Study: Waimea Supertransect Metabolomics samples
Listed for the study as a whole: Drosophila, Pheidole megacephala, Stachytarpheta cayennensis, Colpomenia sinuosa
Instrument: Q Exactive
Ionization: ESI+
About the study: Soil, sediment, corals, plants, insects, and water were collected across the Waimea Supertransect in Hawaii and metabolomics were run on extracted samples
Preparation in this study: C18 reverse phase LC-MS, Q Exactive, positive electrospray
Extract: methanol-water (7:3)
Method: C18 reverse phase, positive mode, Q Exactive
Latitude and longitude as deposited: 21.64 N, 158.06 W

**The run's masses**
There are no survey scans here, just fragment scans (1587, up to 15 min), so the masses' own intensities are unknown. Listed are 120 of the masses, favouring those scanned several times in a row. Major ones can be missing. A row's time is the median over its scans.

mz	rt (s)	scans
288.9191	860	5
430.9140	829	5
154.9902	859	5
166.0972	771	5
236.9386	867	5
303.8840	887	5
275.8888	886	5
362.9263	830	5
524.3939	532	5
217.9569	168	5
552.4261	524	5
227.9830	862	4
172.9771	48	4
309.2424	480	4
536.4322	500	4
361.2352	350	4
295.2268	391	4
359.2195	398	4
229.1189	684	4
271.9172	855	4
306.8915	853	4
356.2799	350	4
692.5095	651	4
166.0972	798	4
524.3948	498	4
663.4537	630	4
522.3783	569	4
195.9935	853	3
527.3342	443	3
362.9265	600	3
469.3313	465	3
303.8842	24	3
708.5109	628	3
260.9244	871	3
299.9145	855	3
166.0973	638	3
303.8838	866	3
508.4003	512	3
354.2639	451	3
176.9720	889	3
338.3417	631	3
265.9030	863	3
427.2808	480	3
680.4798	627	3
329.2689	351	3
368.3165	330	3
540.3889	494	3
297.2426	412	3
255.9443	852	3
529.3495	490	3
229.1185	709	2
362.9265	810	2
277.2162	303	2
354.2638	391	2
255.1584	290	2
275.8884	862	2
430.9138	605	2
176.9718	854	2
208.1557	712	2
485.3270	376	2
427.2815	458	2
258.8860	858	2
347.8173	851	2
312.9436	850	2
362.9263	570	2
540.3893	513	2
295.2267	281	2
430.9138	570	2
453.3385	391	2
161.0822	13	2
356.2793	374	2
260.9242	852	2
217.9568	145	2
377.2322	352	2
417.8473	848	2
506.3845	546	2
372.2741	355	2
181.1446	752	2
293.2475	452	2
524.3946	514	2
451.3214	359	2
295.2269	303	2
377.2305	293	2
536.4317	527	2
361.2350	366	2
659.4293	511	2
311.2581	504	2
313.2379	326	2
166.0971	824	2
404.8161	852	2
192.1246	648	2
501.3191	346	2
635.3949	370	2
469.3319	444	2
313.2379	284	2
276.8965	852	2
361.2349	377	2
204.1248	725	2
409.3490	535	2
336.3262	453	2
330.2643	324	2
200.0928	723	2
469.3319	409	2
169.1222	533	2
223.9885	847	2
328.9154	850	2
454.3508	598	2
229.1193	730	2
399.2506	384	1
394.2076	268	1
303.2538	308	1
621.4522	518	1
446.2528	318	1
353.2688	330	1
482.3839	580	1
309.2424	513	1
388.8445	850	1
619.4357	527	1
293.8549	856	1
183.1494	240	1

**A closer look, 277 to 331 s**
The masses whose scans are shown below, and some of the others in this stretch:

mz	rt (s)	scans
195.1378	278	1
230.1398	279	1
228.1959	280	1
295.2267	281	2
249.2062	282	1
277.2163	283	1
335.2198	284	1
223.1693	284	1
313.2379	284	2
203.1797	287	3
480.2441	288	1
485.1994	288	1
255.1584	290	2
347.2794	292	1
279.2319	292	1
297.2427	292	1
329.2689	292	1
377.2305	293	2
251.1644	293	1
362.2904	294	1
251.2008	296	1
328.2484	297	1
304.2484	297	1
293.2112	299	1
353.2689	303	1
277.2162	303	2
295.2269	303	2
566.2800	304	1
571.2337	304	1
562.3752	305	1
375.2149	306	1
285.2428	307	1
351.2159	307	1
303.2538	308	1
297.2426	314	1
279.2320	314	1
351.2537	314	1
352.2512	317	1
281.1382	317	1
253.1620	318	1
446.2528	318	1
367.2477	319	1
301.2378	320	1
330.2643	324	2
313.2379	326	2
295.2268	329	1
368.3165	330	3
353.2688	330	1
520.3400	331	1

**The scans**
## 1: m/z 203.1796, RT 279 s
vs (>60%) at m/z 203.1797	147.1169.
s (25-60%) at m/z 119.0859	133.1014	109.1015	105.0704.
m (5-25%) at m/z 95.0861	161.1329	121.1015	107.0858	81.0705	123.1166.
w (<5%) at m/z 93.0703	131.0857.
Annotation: Composition C15H23+; not identified further. Estimated probability 1.00.
Peak assignments: m/z 81.0705 C6H9+; m/z 93.0703 C7H9+; m/z 95.0861 C7H11+; m/z 105.0704 C8H9+ (loss of C7H14); m/z 107.0858 C8H11+ (loss of C7H12); m/z 109.1015 C8H13+ (loss of C7H10); m/z 119.0859 C9H11+ (loss of C6H12); m/z 121.1015 C9H13+ (loss of C6H10); m/z 123.1166 C9H15+ (loss of C6H8); m/z 131.0857 C10H11+ (loss of C5H12); m/z 133.1014 C10H13+ (loss of C5H10); m/z 147.1169 C11H15+ (loss of C4H8); m/z 161.1329 C12H17+ (loss of C3H6); m/z 203.1797 C15H23+ (precursor)

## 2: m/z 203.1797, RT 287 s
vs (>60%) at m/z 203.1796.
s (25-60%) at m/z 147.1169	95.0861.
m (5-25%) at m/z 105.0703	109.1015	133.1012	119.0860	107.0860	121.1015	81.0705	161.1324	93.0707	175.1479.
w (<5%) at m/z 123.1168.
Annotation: Composition C15H23+; not identified further. Estimated probability 1.00.
Peak assignments: m/z 81.0705 C6H9+; m/z 93.0707 C7H9+; m/z 95.0861 C7H11+; m/z 105.0703 C8H9+ (loss of C7H14); m/z 107.0860 C8H11+ (loss of C7H12); m/z 109.1015 C8H13+ (loss of C7H10); m/z 119.0860 C9H11+ (loss of C6H12); m/z 121.1015 C9H13+ (loss of C6H10); m/z 123.1168 C9H15+ (loss of C6H8); m/z 133.1012 C10H13+ (loss of C5H10); m/z 147.1169 C11H15+ (loss of C4H8); m/z 161.1324 C12H17+ (loss of C3H6); m/z 175.1479 C13H19+ (loss of C2H4); m/z 203.1796 C15H23+ (precursor)

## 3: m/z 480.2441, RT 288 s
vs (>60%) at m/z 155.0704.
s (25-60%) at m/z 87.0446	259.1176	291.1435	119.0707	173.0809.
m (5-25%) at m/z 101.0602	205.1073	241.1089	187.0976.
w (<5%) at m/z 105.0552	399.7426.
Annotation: C21H38NO11+; most likely C21H34O11 as [M+NH4]+. No structure assigned. Estimated probability 0.99. Class: Carboxylic acids and derivatives.
Peak assignments: m/z 87.0446 C4H7O2+; m/z 101.0602 C5H9O2+; m/z 105.0552 C4H9O3+; m/z 119.0707 C5H11O3+; m/z 155.0704 C8H11O3+; m/z 173.0809 C8H13O4+; m/z 187.0976 C9H15O4+; m/z 205.1073 C9H17O5+; m/z 259.1176 C12H19O6+; m/z 291.1435 C13H23O7+
Candidates for C21H34O11 [M+NH4]+, with the chance of each: 0.18 COC(=O)CC(C)OC(=O)CC(C)OC(=O)CC(C)OC(=O)CC(C)OC(=O)CC(C)O (in silico); 0.82 not listed

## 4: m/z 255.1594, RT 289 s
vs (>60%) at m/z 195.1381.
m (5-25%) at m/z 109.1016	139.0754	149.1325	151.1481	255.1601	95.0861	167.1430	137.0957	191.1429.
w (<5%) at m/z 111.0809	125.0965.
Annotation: Composition C14H23O4+; not identified further. Estimated probability 0.99.
Peak assignments: m/z 95.0861 C7H11+; m/z 109.1016 C8H13+; m/z 111.0809 C7H11O+; m/z 125.0965 C8H13O+; m/z 137.0957 C9H13O+; m/z 139.0754 C8H11O2+; m/z 149.1325 C11H17+; m/z 151.1481 C11H19+; m/z 167.1430 C11H19O+ (loss of C3H4O3); m/z 191.1429 C13H19O+ (loss of CH2O2 + H2O); m/z 195.1381 C12H19O2+ (loss of C2H4O2); m/z 255.1601 C14H23O4+ (precursor)

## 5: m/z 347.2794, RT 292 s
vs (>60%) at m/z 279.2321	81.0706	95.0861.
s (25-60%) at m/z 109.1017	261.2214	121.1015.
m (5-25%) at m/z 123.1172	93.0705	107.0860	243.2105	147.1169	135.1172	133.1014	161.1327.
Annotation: C19H39O5+; most likely C19H38O5 as [M+H]+. No structure assigned. Estimated probability 1.00.
Peak assignments: m/z 81.0706 C6H9+; m/z 93.0705 C7H9+; m/z 95.0861 C7H11+; m/z 107.0860 C8H11+; m/z 109.1017 C8H13+; m/z 121.1015 C9H13+; m/z 123.1172 C9H15+; m/z 133.1014 C10H13+; m/z 135.1172 C10H15+; m/z 147.1169 C11H15+; m/z 161.1327 C12H17+; m/z 243.2105 C18H27+; m/z 261.2214 C18H29O+; m/z 279.2321 C18H31O2+
Candidates for C19H38O5 [M+H]+, with the chance of each: 0.04 methyl 9,10,18-trihydroxyoctadecanoate, COC(=O)CCCCCCCC(O)C(O)CCCCCCCCO; 0.04 9,18-dihydroxy-10-methoxyoctadecanoic acid, COC(CCCCCCCCO)C(O)CCCCCCCC(=O)O; 0.04 10,18-dihydroxy-9-methoxyoctadecanoic acid, COC(CCCCCCCC(=O)O)C(O)CCCCCCCCO; 0.88 not listed

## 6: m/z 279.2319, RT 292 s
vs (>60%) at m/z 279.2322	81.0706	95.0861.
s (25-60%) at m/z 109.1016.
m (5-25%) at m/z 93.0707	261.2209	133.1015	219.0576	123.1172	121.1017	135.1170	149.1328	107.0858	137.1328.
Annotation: Level 3: C18H30O2 | [M+H]+ | FA 18:3 or isomer. The chain is known only by its carbons and double bonds.
Peak assignments: m/z 81.0706 C6H9+; m/z 93.0707 C7H9+; m/z 95.0861 C7H11+; m/z 107.0858 C8H11+; m/z 109.1016 C8H13+; m/z 121.1017 C9H13+; m/z 123.1172 C9H15+; m/z 133.1015 C10H13+; m/z 135.1170 C10H15+; m/z 137.1328 C10H17+; m/z 149.1328 C11H17+; m/z 261.2209 C18H29O+ (loss of H2O); m/z 279.2322 C18H31O2+ (precursor)

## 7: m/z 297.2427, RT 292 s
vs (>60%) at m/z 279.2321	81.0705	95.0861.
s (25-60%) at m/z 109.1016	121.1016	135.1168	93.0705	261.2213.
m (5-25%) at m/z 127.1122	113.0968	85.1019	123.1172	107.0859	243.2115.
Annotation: Composition C18H33O3+; not identified further. Estimated probability 1.00.
Peak assignments: m/z 81.0705 C6H9+; m/z 85.1019 C6H13+; m/z 93.0705 C7H9+; m/z 95.0861 C7H11+; m/z 107.0859 C8H11+; m/z 109.1016 C8H13+; m/z 113.0968 C7H13O+; m/z 121.1016 C9H13+; m/z 123.1172 C9H15+; m/z 127.1122 C8H15O+; m/z 135.1168 C10H15+; m/z 243.2115 C18H27+ (loss of 3 H2O); m/z 261.2213 C18H29O+ (loss of 2 H2O); m/z 279.2321 C18H31O2+ (loss of H2O)

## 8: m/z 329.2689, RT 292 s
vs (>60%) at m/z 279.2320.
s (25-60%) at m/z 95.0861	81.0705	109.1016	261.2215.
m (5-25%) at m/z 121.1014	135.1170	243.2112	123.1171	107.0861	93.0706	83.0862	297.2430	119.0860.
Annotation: Elutes with scan 5, and the two masses fit one molecule, C19H38O5, as [M+H]+ there and [M+H-H2O]+ here. So this ion is probably C19H37O4+.
Peak assignments: m/z 81.0705 C6H9+; m/z 83.0862 C6H11+; m/z 93.0706 C7H9+; m/z 95.0861 C7H11+; m/z 107.0861 C8H11+; m/z 109.1016 C8H13+; m/z 119.0860 C9H11+; m/z 121.1014 C9H13+; m/z 123.1171 C9H15+; m/z 135.1170 C10H15+; m/z 243.2112 C18H27+; m/z 261.2215 C18H29O+; m/z 279.2320 C18H31O2+

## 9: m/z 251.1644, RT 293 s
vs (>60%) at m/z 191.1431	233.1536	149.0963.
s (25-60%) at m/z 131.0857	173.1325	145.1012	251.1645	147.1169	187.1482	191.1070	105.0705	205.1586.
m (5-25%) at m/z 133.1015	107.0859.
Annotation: C15H23O3+; most likely C15H22O3 as [M+H]+. No structure assigned. Estimated probability 0.72.
Peak assignments: m/z 105.0705 C8H9+; m/z 107.0859 C8H11+; m/z 131.0857 C10H11+; m/z 133.1015 C10H13+; m/z 145.1012 C11H13+; m/z 147.1169 C11H15+; m/z 149.0963 C10H13O+; m/z 173.1325 C13H17+ (loss of C2H6O3); m/z 187.1482 C14H19+ (loss of CH2O2 + H2O); m/z 191.1070 C12H15O2+ (loss of C3H8O); m/z 191.1431 C13H19O+ (loss of C2H4O2); m/z 205.1586 C14H21O+ (loss of CH2O2); m/z 233.1536 C15H21O2+ (loss of H2O); m/z 251.1645 C15H23O3+ (precursor)

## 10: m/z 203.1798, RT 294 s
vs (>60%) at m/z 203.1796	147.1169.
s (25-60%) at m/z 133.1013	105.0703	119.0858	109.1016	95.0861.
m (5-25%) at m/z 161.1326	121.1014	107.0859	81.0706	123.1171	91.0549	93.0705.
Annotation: Composition C15H23+; not identified further. Estimated probability 1.00.
Peak assignments: m/z 81.0706 C6H9+; m/z 91.0549 C7H7+; m/z 93.0705 C7H9+; m/z 95.0861 C7H11+; m/z 105.0703 C8H9+ (loss of C7H14); m/z 107.0859 C8H11+ (loss of C7H12); m/z 109.1016 C8H13+ (loss of C7H10); m/z 119.0858 C9H11+ (loss of C6H12); m/z 121.1014 C9H13+ (loss of C6H10); m/z 123.1171 C9H15+ (loss of C6H8); m/z 133.1013 C10H13+ (loss of C5H10); m/z 147.1169 C11H15+ (loss of C4H8); m/z 161.1326 C12H17+ (loss of C3H6); m/z 203.1796 C15H23+ (precursor)

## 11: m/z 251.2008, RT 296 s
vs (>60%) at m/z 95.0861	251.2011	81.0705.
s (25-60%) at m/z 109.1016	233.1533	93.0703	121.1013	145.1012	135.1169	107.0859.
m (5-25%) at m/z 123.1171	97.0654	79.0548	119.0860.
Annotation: Composition C16H27O2+; not identified further. Estimated probability 1.00.
Peak assignments: m/z 79.0548 C6H7+; m/z 81.0705 C6H9+; m/z 93.0703 C7H9+; m/z 95.0861 C7H11+; m/z 97.0654 C6H9O+; m/z 107.0859 C8H11+; m/z 109.1016 C8H13+; m/z 119.0860 C9H11+; m/z 121.1013 C9H13+; m/z 123.1171 C9H15+; m/z 135.1169 C10H15+; m/z 251.2011 C16H27O2+ (precursor)

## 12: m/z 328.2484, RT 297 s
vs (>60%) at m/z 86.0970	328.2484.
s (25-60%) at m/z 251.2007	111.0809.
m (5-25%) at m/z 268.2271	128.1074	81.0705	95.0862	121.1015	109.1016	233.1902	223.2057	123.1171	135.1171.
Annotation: Composition C18H34NO4+; not identified further. Estimated probability 0.99.
Peak assignments: m/z 81.0705 C6H9+; m/z 86.0970 C5H12N+; m/z 95.0862 C7H11+; m/z 109.1016 C8H13+; m/z 111.0809 C7H11O+; m/z 121.1015 C9H13+; m/z 123.1171 C9H15+; m/z 128.1074 C7H14NO+; m/z 135.1171 C10H15+; m/z 223.2057 C15H27O+; m/z 233.1902 C16H25O+; m/z 251.2007 C16H27O2+ (loss of C2H7NO2); m/z 268.2271 C16H30NO2+ (loss of C2H4O2); m/z 328.2484 C18H34NO4+ (precursor)

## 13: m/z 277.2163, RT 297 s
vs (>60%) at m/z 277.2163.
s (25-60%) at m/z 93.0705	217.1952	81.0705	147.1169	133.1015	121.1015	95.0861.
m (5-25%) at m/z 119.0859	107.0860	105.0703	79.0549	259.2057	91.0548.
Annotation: Composition C18H29O2+; not identified further. Estimated probability 1.00. Class: Fatty Acyls.
Peak assignments: m/z 79.0549 C6H7+; m/z 81.0705 C6H9+; m/z 91.0548 C7H7+; m/z 93.0705 C7H9+; m/z 95.0861 C7H11+; m/z 105.0703 C8H9+; m/z 107.0860 C8H11+; m/z 119.0859 C9H11+; m/z 121.1015 C9H13+; m/z 133.1015 C10H13+; m/z 147.1169 C11H15+; m/z 217.1952 C16H25+ (loss of C2H4O2); m/z 259.2057 C18H27O+ (loss of H2O); m/z 277.2163 C18H29O2+ (precursor)

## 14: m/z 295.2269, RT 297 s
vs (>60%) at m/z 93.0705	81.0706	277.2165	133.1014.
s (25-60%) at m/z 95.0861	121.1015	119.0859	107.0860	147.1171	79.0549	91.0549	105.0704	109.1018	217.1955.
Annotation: Composition C18H31O3+; not identified further. Estimated probability 1.00.
Peak assignments: m/z 79.0549 C6H7+; m/z 81.0706 C6H9+; m/z 91.0549 C7H7+; m/z 93.0705 C7H9+; m/z 95.0861 C7H11+; m/z 105.0704 C8H9+; m/z 107.0860 C8H11+; m/z 109.1018 C8H13+; m/z 119.0859 C9H11+; m/z 121.1015 C9H13+; m/z 133.1014 C10H13+; m/z 147.1171 C11H15+; m/z 217.1955 C16H25+ (loss of C2H6O3); m/z 277.2165 C18H29O2+ (loss of H2O)

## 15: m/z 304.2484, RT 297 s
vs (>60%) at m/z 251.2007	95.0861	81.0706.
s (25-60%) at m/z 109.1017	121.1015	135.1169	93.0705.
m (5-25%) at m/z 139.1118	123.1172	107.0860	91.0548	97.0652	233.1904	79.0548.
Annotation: C16H34NO4+; most likely C16H30O4 as [M+NH4]+. No structure assigned. Estimated probability 0.94.
Peak assignments: m/z 79.0548 C6H7+; m/z 81.0706 C6H9+; m/z 91.0548 C7H7+; m/z 93.0705 C7H9+; m/z 95.0861 C7H11+; m/z 97.0652 C6H9O+; m/z 107.0860 C8H11+; m/z 109.1017 C8H13+; m/z 121.1015 C9H13+; m/z 123.1172 C9H15+; m/z 135.1169 C10H15+; m/z 139.1118 C9H15O+; m/z 233.1904 C16H25O+; m/z 251.2007 C16H27O2+ (loss of 2 H2O + NH3)

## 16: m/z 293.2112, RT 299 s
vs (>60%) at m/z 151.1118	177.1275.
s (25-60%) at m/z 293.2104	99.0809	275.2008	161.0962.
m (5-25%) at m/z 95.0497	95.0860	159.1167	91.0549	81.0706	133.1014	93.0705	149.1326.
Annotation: Composition C18H29O3+; not identified further. Estimated probability 1.00.
Peak assignments: m/z 81.0706 C6H9+; m/z 91.0549 C7H7+; m/z 93.0705 C7H9+; m/z 95.0497 C6H7O+; m/z 95.0860 C7H11+; m/z 99.0809 C6H11O+; m/z 133.1014 C10H13+; m/z 149.1326 C11H17+; m/z 151.1118 C10H15O+; m/z 159.1167 C12H15+; m/z 161.0962 C11H13O+; m/z 177.1275 C12H17O+; m/z 275.2008 C18H27O2+ (loss of H2O); m/z 293.2104 C18H29O3+ (precursor)

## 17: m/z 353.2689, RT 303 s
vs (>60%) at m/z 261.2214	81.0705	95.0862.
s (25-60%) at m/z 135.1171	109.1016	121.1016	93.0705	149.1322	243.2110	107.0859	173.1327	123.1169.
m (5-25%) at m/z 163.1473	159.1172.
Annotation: Composition C21H37O4+; not identified further. Estimated probability 1.00.
Peak assignments: m/z 81.0705 C6H9+; m/z 93.0705 C7H9+; m/z 95.0862 C7H11+; m/z 107.0859 C8H11+; m/z 109.1016 C8H13+; m/z 121.1016 C9H13+; m/z 123.1169 C9H15+; m/z 135.1171 C10H15+; m/z 149.1322 C11H17+; m/z 159.1172 C12H15+; m/z 173.1327 C13H17+; m/z 243.2110 C18H27+; m/z 261.2214 C18H29O+ (loss of C3H8O3)

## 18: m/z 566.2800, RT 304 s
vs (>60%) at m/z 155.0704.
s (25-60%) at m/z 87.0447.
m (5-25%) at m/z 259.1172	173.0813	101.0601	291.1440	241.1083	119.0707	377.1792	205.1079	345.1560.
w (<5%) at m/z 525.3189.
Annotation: C25H44NO13+; most likely C25H40O13 as [M+NH4]+. No structure assigned. Estimated probability 0.99. Class: Carboxylic acids and derivatives.
Peak assignments: m/z 87.0447 C4H7O2+; m/z 101.0601 C5H9O2+; m/z 119.0707 C5H11O3+; m/z 155.0704 C8H11O3+; m/z 173.0813 C8H13O4+; m/z 205.1079 C9H17O5+; m/z 241.1083 C12H17O5+; m/z 259.1172 C12H19O6+; m/z 291.1440 C13H23O7+; m/z 345.1560 C16H25O8+
Candidates for C25H40O13 [M+NH4]+, with the chance of each: 0.16 COC(=O)CC(C)OC(=O)CC(C)OC(=O)CC(C)OC(=O)CC(C)OC(=O)CC(C)OC(=O)CC(C)O (in silico); 0.84 not listed

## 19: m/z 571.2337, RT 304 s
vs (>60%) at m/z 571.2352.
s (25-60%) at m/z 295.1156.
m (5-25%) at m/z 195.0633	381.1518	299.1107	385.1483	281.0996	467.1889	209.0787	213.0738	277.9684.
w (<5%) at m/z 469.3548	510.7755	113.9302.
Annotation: Elutes with scan 18, and together they fit one molecule, C25H40O13, as [M+NH4]+ there and [M+Na]+ here. The ion is then C25H40NaO13+.
Peak assignments: m/z 195.0633 C8H12NaO4+; m/z 209.0787 C9H14NaO4+; m/z 213.0738 C8H14NaO5+; m/z 281.0996 C12H18NaO6+; m/z 295.1156 C13H20NaO6+; m/z 299.1107 C12H20NaO7+; m/z 381.1518 C17H26NaO8+; m/z 467.1889 C21H32NaO10+; m/z 571.2352 C25H40NaO13+ (precursor)
Candidates for C25H40O13 [M+Na]+, with the chance of each: 0.18 COC(=O)CC(C)OC(=O)CC(C)OC(=O)CC(C)OC(=O)CC(C)OC(=O)CC(C)OC(=O)CC(C)O (in silico); 0.04 CCC(O)C(=O)OC(CC)C(=O)OC(CC)C(=O)OC(CC)C(=O)OC(CC)C(=O)OC(CC)C(=O)OC; 0.78 not listed

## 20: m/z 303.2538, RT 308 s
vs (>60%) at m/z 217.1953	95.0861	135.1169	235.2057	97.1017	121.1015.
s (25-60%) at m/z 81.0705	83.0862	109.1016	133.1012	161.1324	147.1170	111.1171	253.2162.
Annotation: C17H35O4+; most likely C17H34O4 as [M+H]+. No structure assigned. Estimated probability 0.99. Class: Fatty Acyls.
Peak assignments: m/z 81.0705 C6H9+; m/z 83.0862 C6H11+; m/z 95.0861 C7H11+; m/z 97.1017 C7H13+; m/z 109.1016 C8H13+; m/z 111.1171 C8H15+; m/z 121.1015 C9H13+; m/z 133.1012 C10H13+; m/z 135.1169 C10H15+; m/z 147.1170 C11H15+; m/z 161.1324 C12H17+; m/z 217.1953 C16H25+; m/z 235.2057 C16H27O+; m/z 253.2162 C16H29O2+
Candidates for C17H34O4 [M+H]+, with the chance of each: 0.28 methyl 10,16-dihydroxyhexadecanoate, COC(=O)CCCCCCCCC(O)CCCCCCO; 0.14 methyl 9,16-dihydroxyhexadecanoate, COC(=O)CCCCCCCC(O)CCCCCCCO; 0.04 methyl 7,16-dihydroxyhexadecanoate, COC(=O)CCCCCC(O)CCCCCCCCCO; 0.03 methyl 8,16-dihydroxyhexadecanoate, COC(=O)CCCCCCC(O)CCCCCCCCO; 0.51 not listed

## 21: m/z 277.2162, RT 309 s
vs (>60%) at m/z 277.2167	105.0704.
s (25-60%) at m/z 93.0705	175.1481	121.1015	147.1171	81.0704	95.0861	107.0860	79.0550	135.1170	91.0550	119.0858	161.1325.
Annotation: Composition C18H29O2+; not identified further. Estimated probability 1.00.
Peak assignments: m/z 79.0550 C6H7+; m/z 81.0704 C6H9+; m/z 91.0550 C7H7+; m/z 93.0705 C7H9+; m/z 95.0861 C7H11+; m/z 105.0704 C8H9+; m/z 107.0860 C8H11+; m/z 119.0858 C9H11+; m/z 121.1015 C9H13+; m/z 135.1170 C10H15+; m/z 147.1171 C11H15+; m/z 161.1325 C12H17+; m/z 175.1481 C13H19+; m/z 277.2167 C18H29O2+ (precursor)

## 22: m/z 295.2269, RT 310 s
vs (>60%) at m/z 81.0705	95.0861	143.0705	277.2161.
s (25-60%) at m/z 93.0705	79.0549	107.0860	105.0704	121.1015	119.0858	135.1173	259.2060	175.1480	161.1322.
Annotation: Composition C18H31O3+; not identified further. Estimated probability 1.00.
Peak assignments: m/z 79.0549 C6H7+; m/z 81.0705 C6H9+; m/z 93.0705 C7H9+; m/z 95.0861 C7H11+; m/z 105.0704 C8H9+; m/z 107.0860 C8H11+; m/z 119.0858 C9H11+; m/z 121.1015 C9H13+; m/z 135.1173 C10H15+; m/z 143.0705 C7H11O3+; m/z 161.1322 C12H17+; m/z 175.1480 C13H19+; m/z 259.2060 C18H27O+ (loss of 2 H2O); m/z 277.2161 C18H29O2+ (loss of H2O)

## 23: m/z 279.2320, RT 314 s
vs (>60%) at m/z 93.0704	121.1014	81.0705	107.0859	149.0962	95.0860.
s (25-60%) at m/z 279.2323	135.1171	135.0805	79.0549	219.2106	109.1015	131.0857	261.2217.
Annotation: Composition C18H31O2+; not identified further. Estimated probability 1.00. Class: Fatty Acyls.
Peak assignments: m/z 79.0549 C6H7+; m/z 81.0705 C6H9+; m/z 93.0704 C7H9+; m/z 95.0860 C7H11+; m/z 107.0859 C8H11+; m/z 109.1015 C8H13+; m/z 121.1014 C9H13+; m/z 131.0857 C10H11+; m/z 135.0805 C9H11O+; m/z 135.1171 C10H15+; m/z 149.0962 C10H13O+; m/z 219.2106 C16H27+ (loss of C2H4O2); m/z 261.2217 C18H29O+ (loss of H2O); m/z 279.2323 C18H31O2+ (precursor)

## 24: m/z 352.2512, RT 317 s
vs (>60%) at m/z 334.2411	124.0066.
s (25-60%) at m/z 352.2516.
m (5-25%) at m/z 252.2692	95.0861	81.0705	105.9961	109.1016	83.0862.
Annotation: C17H38NO4S+; most likely C17H37NO4S as [M+H]+. No structure assigned. Estimated probability 0.99. Class: Organic sulfonic acids and derivatives.
Peak assignments: m/z 81.0705 C6H9+; m/z 83.0862 C6H11+; m/z 95.0861 C7H11+; m/z 105.9961 C2H4NO2S+; m/z 109.1016 C8H13+; m/z 124.0066 C2H6NO3S+; m/z 252.2692 C17H34N+; m/z 334.2411 C17H36NO3S+ (loss of H2O); m/z 352.2516 C17H38NO4S+ (precursor)

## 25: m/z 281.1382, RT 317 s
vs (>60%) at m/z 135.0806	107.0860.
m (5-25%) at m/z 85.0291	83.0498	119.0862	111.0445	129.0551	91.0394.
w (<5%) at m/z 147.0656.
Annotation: Composition C15H21O5+; not identified further. Estimated probability 0.99.
Peak assignments: m/z 83.0498 C5H7O+; m/z 85.0291 C4H5O2+; m/z 91.0394 C3H7O3+; m/z 107.0860 C8H11+; m/z 111.0445 C6H7O2+; m/z 119.0862 C9H11+; m/z 129.0551 C6H9O3+; m/z 135.0806 C9H11O+; m/z 147.0656 C6H11O4+
Candidates for C15H22O6 [M+H-H2O]+, with the chance of each: 0.09 Cc1ccc(C2OC(CO)C(O)C(C(O)CO)O2)cc1C; 0.05 Cc1ccc(C2OCC(O)C(C(O)C(O)CO)O2)c(C)c1; 0.86 not listed

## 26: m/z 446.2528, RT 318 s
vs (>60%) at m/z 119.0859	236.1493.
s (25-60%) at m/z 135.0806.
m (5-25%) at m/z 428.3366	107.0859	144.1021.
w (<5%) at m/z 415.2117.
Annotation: Composition C25H36NO6+; not identified further. Estimated probability 1.00.
Peak assignments: m/z 107.0859 C8H11+; m/z 119.0859 C9H11+; m/z 135.0806 C9H11O+; m/z 236.1493 C10H22NO5+; m/z 415.2117 C24H31O6+ (loss of CH5N)

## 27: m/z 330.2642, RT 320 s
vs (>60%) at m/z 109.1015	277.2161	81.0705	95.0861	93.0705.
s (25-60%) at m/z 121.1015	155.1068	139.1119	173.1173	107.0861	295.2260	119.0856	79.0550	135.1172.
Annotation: C18H36NO4+; most likely C18H32O4 as [M+NH4]+. No structure assigned. Estimated probability 0.95.
Peak assignments: m/z 79.0550 C6H7+; m/z 81.0705 C6H9+; m/z 93.0705 C7H9+; m/z 95.0861 C7H11+; m/z 107.0861 C8H11+; m/z 109.1015 C8H13+; m/z 119.0856 C9H11+; m/z 121.1015 C9H13+; m/z 135.1172 C10H15+; m/z 139.1119 C9H15O+; m/z 155.1068 C9H15O2+; m/z 173.1173 C9H17O3+; m/z 277.2161 C18H29O2+ (loss of 2 H2O + NH3); m/z 295.2260 C18H31O3+ (loss of H2O + NH3)

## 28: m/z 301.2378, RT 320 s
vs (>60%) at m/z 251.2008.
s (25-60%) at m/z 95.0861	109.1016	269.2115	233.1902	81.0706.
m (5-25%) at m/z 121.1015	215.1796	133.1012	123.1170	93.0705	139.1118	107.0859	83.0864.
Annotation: C17H33O4+; most likely C17H32O4 as [M+H]+. No structure assigned. Estimated probability 0.98. Class: Fatty Acyls.
Peak assignments: m/z 81.0706 C6H9+; m/z 83.0864 C6H11+; m/z 93.0705 C7H9+; m/z 95.0861 C7H11+; m/z 107.0859 C8H11+; m/z 109.1016 C8H13+; m/z 121.1015 C9H13+; m/z 123.1170 C9H15+; m/z 133.1012 C10H13+; m/z 139.1118 C9H15O+; m/z 215.1796 C16H23+; m/z 233.1902 C16H25O+; m/z 251.2008 C16H27O2+; m/z 269.2115 C16H29O3+ (loss of CH4O)
Candidates for C17H32O4 [M+H]+, with the chance of each: 0.32 methyl 16-hydroxy-9-oxohexadecanoate, COC(=O)CCCCCCCC(=O)CCCCCCCO; 0.03 16-methoxy-16-oxohexadecanoic acid, COC(=O)CCCCCCCCCCCCCCC(=O)O; 0.03 methyl 16-hydroxy-8-oxohexadecanoate, COC(=O)CCCCCCC(=O)CCCCCCCCO; 0.62 not listed

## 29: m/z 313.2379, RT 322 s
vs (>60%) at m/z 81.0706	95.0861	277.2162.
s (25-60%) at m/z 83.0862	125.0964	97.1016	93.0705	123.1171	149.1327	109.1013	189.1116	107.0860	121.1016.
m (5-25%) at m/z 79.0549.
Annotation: Elutes with scan 27, and the two masses fit one molecule, C18H32O4, as [M+NH4]+ there and [M+H]+ here. The ion is then C18H33O4+.
Peak assignments: m/z 79.0549 C6H7+; m/z 81.0706 C6H9+; m/z 83.0862 C6H11+; m/z 93.0705 C7H9+; m/z 95.0861 C7H11+; m/z 97.1016 C7H13+; m/z 107.0860 C8H11+; m/z 109.1013 C8H13+; m/z 121.1016 C9H13+; m/z 123.1171 C9H15+; m/z 125.0964 C8H13O+; m/z 149.1327 C11H17+; m/z 277.2162 C18H29O2+ (loss of 2 H2O)

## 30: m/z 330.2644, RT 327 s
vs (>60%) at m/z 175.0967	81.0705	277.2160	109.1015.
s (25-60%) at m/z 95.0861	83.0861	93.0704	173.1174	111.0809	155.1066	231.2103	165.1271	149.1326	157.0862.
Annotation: Composition C18H36NO4+; not identified further. Estimated probability 1.00.
Peak assignments: m/z 81.0705 C6H9+; m/z 83.0861 C6H11+; m/z 93.0704 C7H9+; m/z 95.0861 C7H11+; m/z 109.1015 C8H13+; m/z 111.0809 C7H11O+; m/z 149.1326 C11H17+; m/z 155.1066 C9H15O2+; m/z 157.0862 C8H13O3+; m/z 165.1271 C11H17O+; m/z 173.1174 C9H17O3+; m/z 175.0967 C8H15O4+; m/z 231.2103 C17H27+; m/z 277.2160 C18H29O2+ (loss of 2 H2O + NH3)

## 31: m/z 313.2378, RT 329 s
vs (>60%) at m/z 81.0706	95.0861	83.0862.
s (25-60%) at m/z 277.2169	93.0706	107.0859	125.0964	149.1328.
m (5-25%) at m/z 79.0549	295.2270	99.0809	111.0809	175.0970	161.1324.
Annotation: Elutes with scan 27, and the two masses fit one molecule, C18H32O4, as [M+NH4]+ there and [M+H]+ here. So this ion is probably C18H33O4+.
Peak assignments: m/z 79.0549 C6H7+; m/z 81.0706 C6H9+; m/z 83.0862 C6H11+; m/z 93.0706 C7H9+; m/z 95.0861 C7H11+; m/z 107.0859 C8H11+; m/z 111.0809 C7H11O+; m/z 149.1328 C11H17+; m/z 161.1324 C12H17+; m/z 277.2169 C18H29O2+ (loss of 2 H2O)

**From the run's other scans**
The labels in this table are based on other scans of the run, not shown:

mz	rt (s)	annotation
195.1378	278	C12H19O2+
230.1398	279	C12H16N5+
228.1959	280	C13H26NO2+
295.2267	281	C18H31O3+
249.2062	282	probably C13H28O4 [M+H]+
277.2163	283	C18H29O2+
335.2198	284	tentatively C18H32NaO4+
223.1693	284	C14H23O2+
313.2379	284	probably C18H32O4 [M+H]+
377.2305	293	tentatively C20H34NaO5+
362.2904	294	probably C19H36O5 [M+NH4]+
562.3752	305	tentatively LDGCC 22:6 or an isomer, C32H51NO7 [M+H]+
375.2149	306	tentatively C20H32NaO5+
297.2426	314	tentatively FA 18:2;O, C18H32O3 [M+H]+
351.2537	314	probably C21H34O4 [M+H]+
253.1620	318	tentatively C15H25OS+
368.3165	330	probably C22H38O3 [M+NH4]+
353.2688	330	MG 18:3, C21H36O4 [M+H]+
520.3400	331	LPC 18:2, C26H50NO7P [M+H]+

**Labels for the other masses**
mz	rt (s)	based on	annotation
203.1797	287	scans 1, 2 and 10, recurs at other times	C15H23+ (perhaps background, or a peak's tail)
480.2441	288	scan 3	probably C21H34O11 [M+NH4]+
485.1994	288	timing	probably [M+Na]+ of the molecule that gives 480.2441 (C21H34O11)
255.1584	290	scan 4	C14H23O4+
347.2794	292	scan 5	probably C19H38O5 [M+H]+
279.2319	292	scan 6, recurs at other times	tentatively FA 18:3 or an isomer, C18H30O2 [M+H]+ (perhaps background, or a peak's tail)
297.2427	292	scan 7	C18H33O3+
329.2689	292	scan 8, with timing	probably [M+H-H2O]+ of the molecule that gives 347.2794 (C19H38O5)
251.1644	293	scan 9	probably C15H22O3 [M+H]+
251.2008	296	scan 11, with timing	probably [M+H-2H2O]+ of the molecule that gives 304.2484 (C16H30O4)
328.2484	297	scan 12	C18H34NO4+
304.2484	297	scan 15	probably C16H30O4 [M+NH4]+
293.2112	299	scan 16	C18H29O3+
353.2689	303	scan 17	C21H37O4+
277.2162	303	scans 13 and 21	C18H29O2+
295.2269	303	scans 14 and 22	C18H31O3+
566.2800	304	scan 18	probably C25H40O13 [M+NH4]+
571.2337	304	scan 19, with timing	probably [M+Na]+ of the molecule that gives 566.2800 (C25H40O13)
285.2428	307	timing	probably [M+H-H2O]+ of the molecule that gives 303.2538 (C17H34O4)
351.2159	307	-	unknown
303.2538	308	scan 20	probably C17H34O4 [M+H]+
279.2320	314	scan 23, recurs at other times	C18H31O2+ (perhaps background, or a peak's tail)
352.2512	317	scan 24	probably C17H37NO4S [M+H]+
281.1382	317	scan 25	C15H21O5+
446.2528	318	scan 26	C25H36NO6+
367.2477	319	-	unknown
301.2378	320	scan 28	probably C17H32O4 [M+H]+
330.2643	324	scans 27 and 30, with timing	probably [M+NH4]+ of the molecule that gives 313.2379 (C18H32O4)
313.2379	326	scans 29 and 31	probably C18H32O4 [M+H]+
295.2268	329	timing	probably [M+H-H2O]+ of the molecule that gives 313.2379 (C18H32O4)

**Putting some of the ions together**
- At 288 s, 2 masses probably come from one molecule, C21H34O11: 480.2441 [M+NH4]+ and 485.1994 [M+Na]+.
- At 292 s, 2 masses probably come from one molecule, C19H38O5: 347.2794 [M+H]+ and 329.2689 [M+H-H2O]+.
- At 297 s, 2 masses probably come from one molecule, C16H30O4: 304.2484 [M+NH4]+ and 251.2008 [M+H-2H2O]+.
- At 304 s, 2 masses probably come from one molecule, C25H40O13: 566.2800 [M+NH4]+ and 571.2337 [M+Na]+.
- At 308 s, 2 masses probably come from one molecule, C17H34O4: 303.2538 [M+H]+ and 285.2428 [M+H-H2O]+.
- At 326 s, 3 masses probably come from one molecule, C18H32O4: 313.2379 [M+H]+, 330.2643 [M+NH4]+ and 295.2268 [M+H-H2O]+.